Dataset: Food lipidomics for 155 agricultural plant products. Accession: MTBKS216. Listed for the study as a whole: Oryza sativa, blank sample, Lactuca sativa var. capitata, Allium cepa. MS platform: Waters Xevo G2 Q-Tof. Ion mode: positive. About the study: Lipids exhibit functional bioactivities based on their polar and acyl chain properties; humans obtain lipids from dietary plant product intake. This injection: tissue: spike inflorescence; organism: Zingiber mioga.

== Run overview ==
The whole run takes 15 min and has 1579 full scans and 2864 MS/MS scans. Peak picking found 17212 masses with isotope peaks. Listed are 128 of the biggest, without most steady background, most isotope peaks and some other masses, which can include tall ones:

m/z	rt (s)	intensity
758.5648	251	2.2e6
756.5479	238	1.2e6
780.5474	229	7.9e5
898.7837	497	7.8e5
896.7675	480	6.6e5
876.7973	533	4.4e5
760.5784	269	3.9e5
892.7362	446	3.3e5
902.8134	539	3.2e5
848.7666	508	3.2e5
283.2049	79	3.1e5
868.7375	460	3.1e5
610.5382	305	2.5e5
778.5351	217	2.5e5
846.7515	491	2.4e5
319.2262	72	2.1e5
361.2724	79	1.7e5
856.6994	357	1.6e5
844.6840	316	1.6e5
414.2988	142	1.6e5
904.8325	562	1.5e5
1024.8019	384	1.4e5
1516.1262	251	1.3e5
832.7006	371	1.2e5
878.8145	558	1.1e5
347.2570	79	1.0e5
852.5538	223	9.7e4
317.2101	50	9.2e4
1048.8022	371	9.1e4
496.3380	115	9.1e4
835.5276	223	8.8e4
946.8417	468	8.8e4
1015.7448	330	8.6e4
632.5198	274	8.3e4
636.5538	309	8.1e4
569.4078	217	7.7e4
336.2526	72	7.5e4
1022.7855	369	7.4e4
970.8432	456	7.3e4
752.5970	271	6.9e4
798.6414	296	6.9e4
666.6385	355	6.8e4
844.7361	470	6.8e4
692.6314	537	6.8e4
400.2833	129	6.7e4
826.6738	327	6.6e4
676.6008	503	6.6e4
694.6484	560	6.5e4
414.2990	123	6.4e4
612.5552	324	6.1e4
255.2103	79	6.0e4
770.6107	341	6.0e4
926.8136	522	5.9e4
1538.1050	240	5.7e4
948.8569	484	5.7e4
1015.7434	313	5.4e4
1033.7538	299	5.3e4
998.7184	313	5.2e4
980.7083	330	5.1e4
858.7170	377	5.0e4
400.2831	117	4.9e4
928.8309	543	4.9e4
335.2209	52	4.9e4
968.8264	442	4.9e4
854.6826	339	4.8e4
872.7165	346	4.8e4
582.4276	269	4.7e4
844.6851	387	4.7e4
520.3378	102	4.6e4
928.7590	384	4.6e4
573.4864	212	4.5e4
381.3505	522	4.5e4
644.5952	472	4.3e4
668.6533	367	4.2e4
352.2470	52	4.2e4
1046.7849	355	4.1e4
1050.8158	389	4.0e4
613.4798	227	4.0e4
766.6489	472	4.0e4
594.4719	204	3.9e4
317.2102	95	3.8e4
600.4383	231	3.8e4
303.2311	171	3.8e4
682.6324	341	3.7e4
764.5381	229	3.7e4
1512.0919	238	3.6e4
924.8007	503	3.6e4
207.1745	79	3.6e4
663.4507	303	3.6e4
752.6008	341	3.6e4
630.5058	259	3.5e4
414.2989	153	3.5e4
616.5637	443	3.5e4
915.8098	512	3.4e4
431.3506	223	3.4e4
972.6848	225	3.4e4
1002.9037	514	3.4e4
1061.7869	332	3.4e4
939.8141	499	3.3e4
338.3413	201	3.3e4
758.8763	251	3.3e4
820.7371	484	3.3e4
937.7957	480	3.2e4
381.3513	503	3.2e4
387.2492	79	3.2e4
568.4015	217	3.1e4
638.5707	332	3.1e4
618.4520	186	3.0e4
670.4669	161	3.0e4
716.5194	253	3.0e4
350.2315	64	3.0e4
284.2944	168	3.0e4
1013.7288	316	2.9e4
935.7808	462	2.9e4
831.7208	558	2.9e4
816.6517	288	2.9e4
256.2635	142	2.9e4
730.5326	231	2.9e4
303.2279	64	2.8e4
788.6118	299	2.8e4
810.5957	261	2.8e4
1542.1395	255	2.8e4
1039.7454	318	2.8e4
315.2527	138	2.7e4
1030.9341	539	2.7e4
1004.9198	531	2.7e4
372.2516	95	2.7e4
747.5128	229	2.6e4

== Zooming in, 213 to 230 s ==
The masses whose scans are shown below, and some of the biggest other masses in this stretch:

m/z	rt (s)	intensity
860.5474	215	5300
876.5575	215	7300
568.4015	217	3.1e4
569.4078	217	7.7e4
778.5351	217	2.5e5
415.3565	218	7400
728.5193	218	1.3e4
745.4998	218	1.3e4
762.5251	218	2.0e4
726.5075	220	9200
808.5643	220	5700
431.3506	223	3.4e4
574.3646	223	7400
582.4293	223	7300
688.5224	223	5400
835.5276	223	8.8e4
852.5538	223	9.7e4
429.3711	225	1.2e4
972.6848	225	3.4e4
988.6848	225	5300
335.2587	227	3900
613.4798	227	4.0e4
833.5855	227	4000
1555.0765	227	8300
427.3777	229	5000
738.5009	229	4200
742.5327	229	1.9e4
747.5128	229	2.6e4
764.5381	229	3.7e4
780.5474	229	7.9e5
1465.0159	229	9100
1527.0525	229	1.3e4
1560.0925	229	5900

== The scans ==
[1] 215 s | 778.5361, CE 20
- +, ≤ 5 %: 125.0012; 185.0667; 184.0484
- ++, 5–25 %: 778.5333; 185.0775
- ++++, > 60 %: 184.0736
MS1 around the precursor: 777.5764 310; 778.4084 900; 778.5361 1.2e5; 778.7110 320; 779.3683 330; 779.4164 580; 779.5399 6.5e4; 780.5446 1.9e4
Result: phosphatidylcholine; PC 36:6; C44H76NO8P; [M+H]+.
Assigned peaks: 778.5333: precursor; 184.0736: C5H15NO4P+

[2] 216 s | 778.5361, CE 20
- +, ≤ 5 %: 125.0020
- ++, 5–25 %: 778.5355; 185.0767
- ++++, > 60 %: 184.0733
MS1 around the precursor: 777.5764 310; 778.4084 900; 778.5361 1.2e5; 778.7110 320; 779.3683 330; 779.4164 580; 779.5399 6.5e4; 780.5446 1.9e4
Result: C44H77NO8P+; most likely C44H76NO8P as [M+H]+. No structure assigned. Estimated probability 0.96. Likely class: Glycerophospholipids.
Assigned peaks: 778.5355: precursor; 184.0733: C5H15NO4P+

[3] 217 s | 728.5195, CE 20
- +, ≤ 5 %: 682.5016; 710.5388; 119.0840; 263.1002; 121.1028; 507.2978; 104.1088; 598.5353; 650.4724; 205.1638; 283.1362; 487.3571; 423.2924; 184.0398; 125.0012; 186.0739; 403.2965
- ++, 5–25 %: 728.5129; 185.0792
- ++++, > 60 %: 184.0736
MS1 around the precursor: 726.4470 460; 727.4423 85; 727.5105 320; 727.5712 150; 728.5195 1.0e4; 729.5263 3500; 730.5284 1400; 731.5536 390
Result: phosphatidylcholine; PC 32:3; C40H74NO8P; [M+H]+.
Assigned peaks: 184.0736: C5H15NO4P+

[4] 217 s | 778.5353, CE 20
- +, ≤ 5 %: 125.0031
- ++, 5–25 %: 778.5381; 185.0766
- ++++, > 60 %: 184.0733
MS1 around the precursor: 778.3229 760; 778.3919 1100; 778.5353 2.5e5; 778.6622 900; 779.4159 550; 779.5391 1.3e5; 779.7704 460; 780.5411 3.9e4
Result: C44H77NO8P+; most likely C44H76NO8P as [M+H]+. No structure assigned. Estimated probability 0.96. Likely class: Glycerophospholipids.
Assigned peaks: 778.5381: precursor; 184.0733: C5H15NO4P+

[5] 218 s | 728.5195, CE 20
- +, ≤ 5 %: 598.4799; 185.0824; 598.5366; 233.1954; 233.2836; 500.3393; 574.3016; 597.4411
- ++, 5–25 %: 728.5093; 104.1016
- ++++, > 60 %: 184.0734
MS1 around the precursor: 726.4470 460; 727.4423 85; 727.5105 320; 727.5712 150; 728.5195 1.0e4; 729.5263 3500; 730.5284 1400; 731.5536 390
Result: PC 32:3, C40H74NO8P, [M+H]+; phosphatidylcholine by its class-specific fragments. Sum composition; the individual chains are not resolved.
Assigned peaks: 184.0734: C5H15NO4P+

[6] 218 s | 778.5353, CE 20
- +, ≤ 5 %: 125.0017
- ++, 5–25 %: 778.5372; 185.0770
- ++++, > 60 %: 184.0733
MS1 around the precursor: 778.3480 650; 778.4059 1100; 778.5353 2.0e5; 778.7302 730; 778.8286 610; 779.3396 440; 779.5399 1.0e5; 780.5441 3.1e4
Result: C44H77NO8P+; most likely C44H76NO8P as [M+H]+. No structure assigned. Estimated probability 0.96. Likely class: Glycerophospholipids.
Assigned peaks: 778.5372: precursor; 184.0733: C5H15NO4P+

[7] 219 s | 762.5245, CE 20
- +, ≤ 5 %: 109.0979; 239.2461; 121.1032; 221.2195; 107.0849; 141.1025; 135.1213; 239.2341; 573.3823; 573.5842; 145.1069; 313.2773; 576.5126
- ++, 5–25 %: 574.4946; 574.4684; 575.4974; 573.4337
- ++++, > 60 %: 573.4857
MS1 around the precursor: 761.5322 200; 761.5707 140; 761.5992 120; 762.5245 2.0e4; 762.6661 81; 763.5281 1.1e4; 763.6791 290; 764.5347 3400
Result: Ion formula C40H77NO10P+; adduct and structure open. Estimated probability 0.98. Likely class: Glycerophospholipids.
Assigned peaks: 574.4946: C33H69NO4P+; 574.4684: C32H64NO7+; 573.4857: C37H65O4+

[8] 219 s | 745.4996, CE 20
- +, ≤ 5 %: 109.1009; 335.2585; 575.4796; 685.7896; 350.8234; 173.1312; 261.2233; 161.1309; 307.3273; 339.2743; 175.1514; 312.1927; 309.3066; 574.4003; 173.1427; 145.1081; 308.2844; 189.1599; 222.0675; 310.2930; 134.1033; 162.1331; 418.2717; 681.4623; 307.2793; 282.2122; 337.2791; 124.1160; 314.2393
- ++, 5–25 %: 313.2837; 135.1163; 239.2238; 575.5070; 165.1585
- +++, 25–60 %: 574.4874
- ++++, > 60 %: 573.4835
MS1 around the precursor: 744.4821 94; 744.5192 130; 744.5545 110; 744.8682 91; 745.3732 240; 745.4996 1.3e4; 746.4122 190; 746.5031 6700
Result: Ion formula C40H74O10P+; adduct and structure open. Another ion of the same compound would help confirm this.

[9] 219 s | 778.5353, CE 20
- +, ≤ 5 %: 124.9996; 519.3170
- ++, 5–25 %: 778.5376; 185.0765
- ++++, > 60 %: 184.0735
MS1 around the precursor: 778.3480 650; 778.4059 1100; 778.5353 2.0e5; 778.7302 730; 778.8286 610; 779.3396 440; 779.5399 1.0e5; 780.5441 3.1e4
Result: C44H77NO8P+; most likely C44H76NO8P as [M+H]+. No structure assigned. Estimated probability 0.96. Likely class: Glycerophospholipids.
Assigned peaks: 778.5376: precursor; 184.0735: C5H15NO4P+

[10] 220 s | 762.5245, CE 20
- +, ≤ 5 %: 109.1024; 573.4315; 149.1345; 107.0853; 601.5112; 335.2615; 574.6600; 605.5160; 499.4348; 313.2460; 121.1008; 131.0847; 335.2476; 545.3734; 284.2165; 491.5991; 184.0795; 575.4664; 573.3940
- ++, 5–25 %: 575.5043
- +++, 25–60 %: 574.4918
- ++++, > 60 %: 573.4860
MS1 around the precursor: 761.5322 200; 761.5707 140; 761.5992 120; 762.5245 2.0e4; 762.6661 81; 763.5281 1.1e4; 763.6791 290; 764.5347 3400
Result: Fragments are those of a phosphatidylglycerol (or its isomer BMP). Mass fits PG 34:3, C40H73O10P, as [M+NH4]+. Only the total of carbons and double bonds is known.
Assigned peaks: 575.5043: C37H67O4+; 573.4860: C37H65O4+

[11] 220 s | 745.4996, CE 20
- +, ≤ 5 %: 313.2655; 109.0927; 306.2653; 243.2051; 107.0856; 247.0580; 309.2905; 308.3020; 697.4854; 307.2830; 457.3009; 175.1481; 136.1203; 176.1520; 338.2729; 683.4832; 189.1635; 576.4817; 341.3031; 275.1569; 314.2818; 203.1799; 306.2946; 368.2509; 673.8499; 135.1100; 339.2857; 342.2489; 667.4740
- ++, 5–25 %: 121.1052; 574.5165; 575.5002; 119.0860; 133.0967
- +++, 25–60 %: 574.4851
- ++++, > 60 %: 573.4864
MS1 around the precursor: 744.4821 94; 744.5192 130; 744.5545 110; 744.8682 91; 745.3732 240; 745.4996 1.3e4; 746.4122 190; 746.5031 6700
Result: Elutes with scan 10, and the two masses fit one molecule, C40H73O10P, as [M+NH4]+ there and [M+H]+ here. So this ion is probably C40H74O10P+.
Assigned peaks: 575.5002: C37H67O4+; 573.4864: C37H65O4+; 119.0860: C9H11+

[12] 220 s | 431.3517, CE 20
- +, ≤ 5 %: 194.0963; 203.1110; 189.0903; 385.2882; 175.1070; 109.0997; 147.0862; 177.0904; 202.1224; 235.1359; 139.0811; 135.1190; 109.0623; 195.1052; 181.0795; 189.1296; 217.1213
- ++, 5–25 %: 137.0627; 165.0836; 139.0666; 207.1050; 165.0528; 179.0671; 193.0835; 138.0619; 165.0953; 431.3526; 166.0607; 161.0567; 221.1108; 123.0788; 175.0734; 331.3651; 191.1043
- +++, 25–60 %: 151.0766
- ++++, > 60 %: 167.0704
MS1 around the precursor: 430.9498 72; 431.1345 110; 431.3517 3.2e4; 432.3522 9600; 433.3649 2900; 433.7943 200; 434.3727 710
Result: Best ion formula, uncertain: C28H47O3+. This scan alone may not settle the call.

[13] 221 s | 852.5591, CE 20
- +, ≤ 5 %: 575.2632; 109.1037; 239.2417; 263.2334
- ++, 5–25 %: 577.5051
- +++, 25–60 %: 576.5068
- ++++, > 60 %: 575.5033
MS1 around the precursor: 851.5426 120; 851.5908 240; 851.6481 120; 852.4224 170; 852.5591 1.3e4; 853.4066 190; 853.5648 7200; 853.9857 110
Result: Fragments are those of a phosphatidylinositol. Mass fits PI 34:2, C43H79O13P, as [M+NH4]+.
Assigned peaks: 575.5033: C37H67O4+

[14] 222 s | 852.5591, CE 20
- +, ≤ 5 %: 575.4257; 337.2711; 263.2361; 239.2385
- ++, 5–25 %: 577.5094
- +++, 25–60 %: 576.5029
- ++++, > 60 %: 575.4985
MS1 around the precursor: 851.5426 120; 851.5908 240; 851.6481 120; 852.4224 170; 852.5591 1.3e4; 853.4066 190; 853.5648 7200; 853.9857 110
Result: Fragments are those of a phosphatidylinositol. Mass fits PI 34:2, C43H79O13P, as [M+NH4]+.

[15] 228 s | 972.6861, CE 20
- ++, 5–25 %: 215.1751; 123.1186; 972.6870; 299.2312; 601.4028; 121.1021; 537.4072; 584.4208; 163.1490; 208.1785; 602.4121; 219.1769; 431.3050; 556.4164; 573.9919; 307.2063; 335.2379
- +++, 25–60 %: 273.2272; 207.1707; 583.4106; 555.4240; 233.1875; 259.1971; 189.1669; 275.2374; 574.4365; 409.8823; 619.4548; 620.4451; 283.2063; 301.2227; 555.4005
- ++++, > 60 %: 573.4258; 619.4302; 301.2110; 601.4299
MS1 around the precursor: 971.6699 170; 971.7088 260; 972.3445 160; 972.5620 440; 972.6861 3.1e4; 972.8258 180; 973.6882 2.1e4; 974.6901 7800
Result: Small ions: 163.1490 C12H19+, 121.1021 C9H13+. No formula scored well. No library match.

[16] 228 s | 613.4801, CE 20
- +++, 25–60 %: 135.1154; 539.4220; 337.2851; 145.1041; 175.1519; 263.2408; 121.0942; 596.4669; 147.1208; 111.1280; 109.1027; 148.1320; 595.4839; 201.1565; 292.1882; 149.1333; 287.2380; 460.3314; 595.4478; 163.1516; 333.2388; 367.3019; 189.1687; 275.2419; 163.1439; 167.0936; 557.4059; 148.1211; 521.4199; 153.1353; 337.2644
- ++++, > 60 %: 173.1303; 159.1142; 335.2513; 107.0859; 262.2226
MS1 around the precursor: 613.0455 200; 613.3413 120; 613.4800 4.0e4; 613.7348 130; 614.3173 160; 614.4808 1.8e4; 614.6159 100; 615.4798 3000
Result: Best ion formula, uncertain: C39H65O5+. This scan alone may not settle the call.

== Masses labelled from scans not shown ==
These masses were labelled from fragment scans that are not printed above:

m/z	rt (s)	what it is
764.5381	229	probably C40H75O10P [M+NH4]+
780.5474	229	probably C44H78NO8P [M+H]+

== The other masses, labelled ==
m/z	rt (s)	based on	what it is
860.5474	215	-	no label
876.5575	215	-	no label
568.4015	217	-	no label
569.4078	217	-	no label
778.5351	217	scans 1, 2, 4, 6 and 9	PC 36:6, C44H76NO8P [M+H]+
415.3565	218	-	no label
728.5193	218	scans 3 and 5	PC 32:3, C40H74NO8P [M+H]+
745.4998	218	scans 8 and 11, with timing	probably [M+H]+ of the molecule that gives 762.5251 (PG 34:3 or its isomer BMP)
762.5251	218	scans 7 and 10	PG 34:3 or its isomer BMP, C40H73O10P [M+NH4]+
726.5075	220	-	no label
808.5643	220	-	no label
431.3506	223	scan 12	tentatively C28H47O3+
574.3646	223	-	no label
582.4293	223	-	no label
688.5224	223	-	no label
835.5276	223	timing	probably [M+H]+ of the molecule that gives 852.5538 (PI 34:2)
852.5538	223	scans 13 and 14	PI 34:2, C43H79O13P [M+NH4]+
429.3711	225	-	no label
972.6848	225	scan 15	no label
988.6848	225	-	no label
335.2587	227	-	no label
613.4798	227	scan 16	tentatively C39H65O5+
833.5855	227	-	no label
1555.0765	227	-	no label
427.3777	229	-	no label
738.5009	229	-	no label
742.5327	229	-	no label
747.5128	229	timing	probably [M+H]+ of the molecule that gives 764.5381 (C40H75O10P)
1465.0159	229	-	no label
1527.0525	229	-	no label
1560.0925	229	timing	probably [2M+H]+ of the molecule that gives 780.5474 (C44H78NO8P)

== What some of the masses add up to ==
- At 218 s, 2 masses probably come from one molecule, PG 34:3 or its isomer BMP (C40H73O10P): 762.5251 [M+NH4]+ and 745.4998 [M+H]+.
- At 223 s, 2 masses probably come from one molecule, PI 34:2 (C43H79O13P): 852.5538 [M+NH4]+ and 835.5276 [M+H]+.
- At 229 s, 2 masses probably come from one molecule, C44H78NO8P: 780.5474 [M+H]+ and 1560.0925 [2M+H]+.
- At 229 s, 2 masses probably come from one molecule, C40H75O10P: 764.5381 [M+NH4]+ and 747.5128 [M+H]+.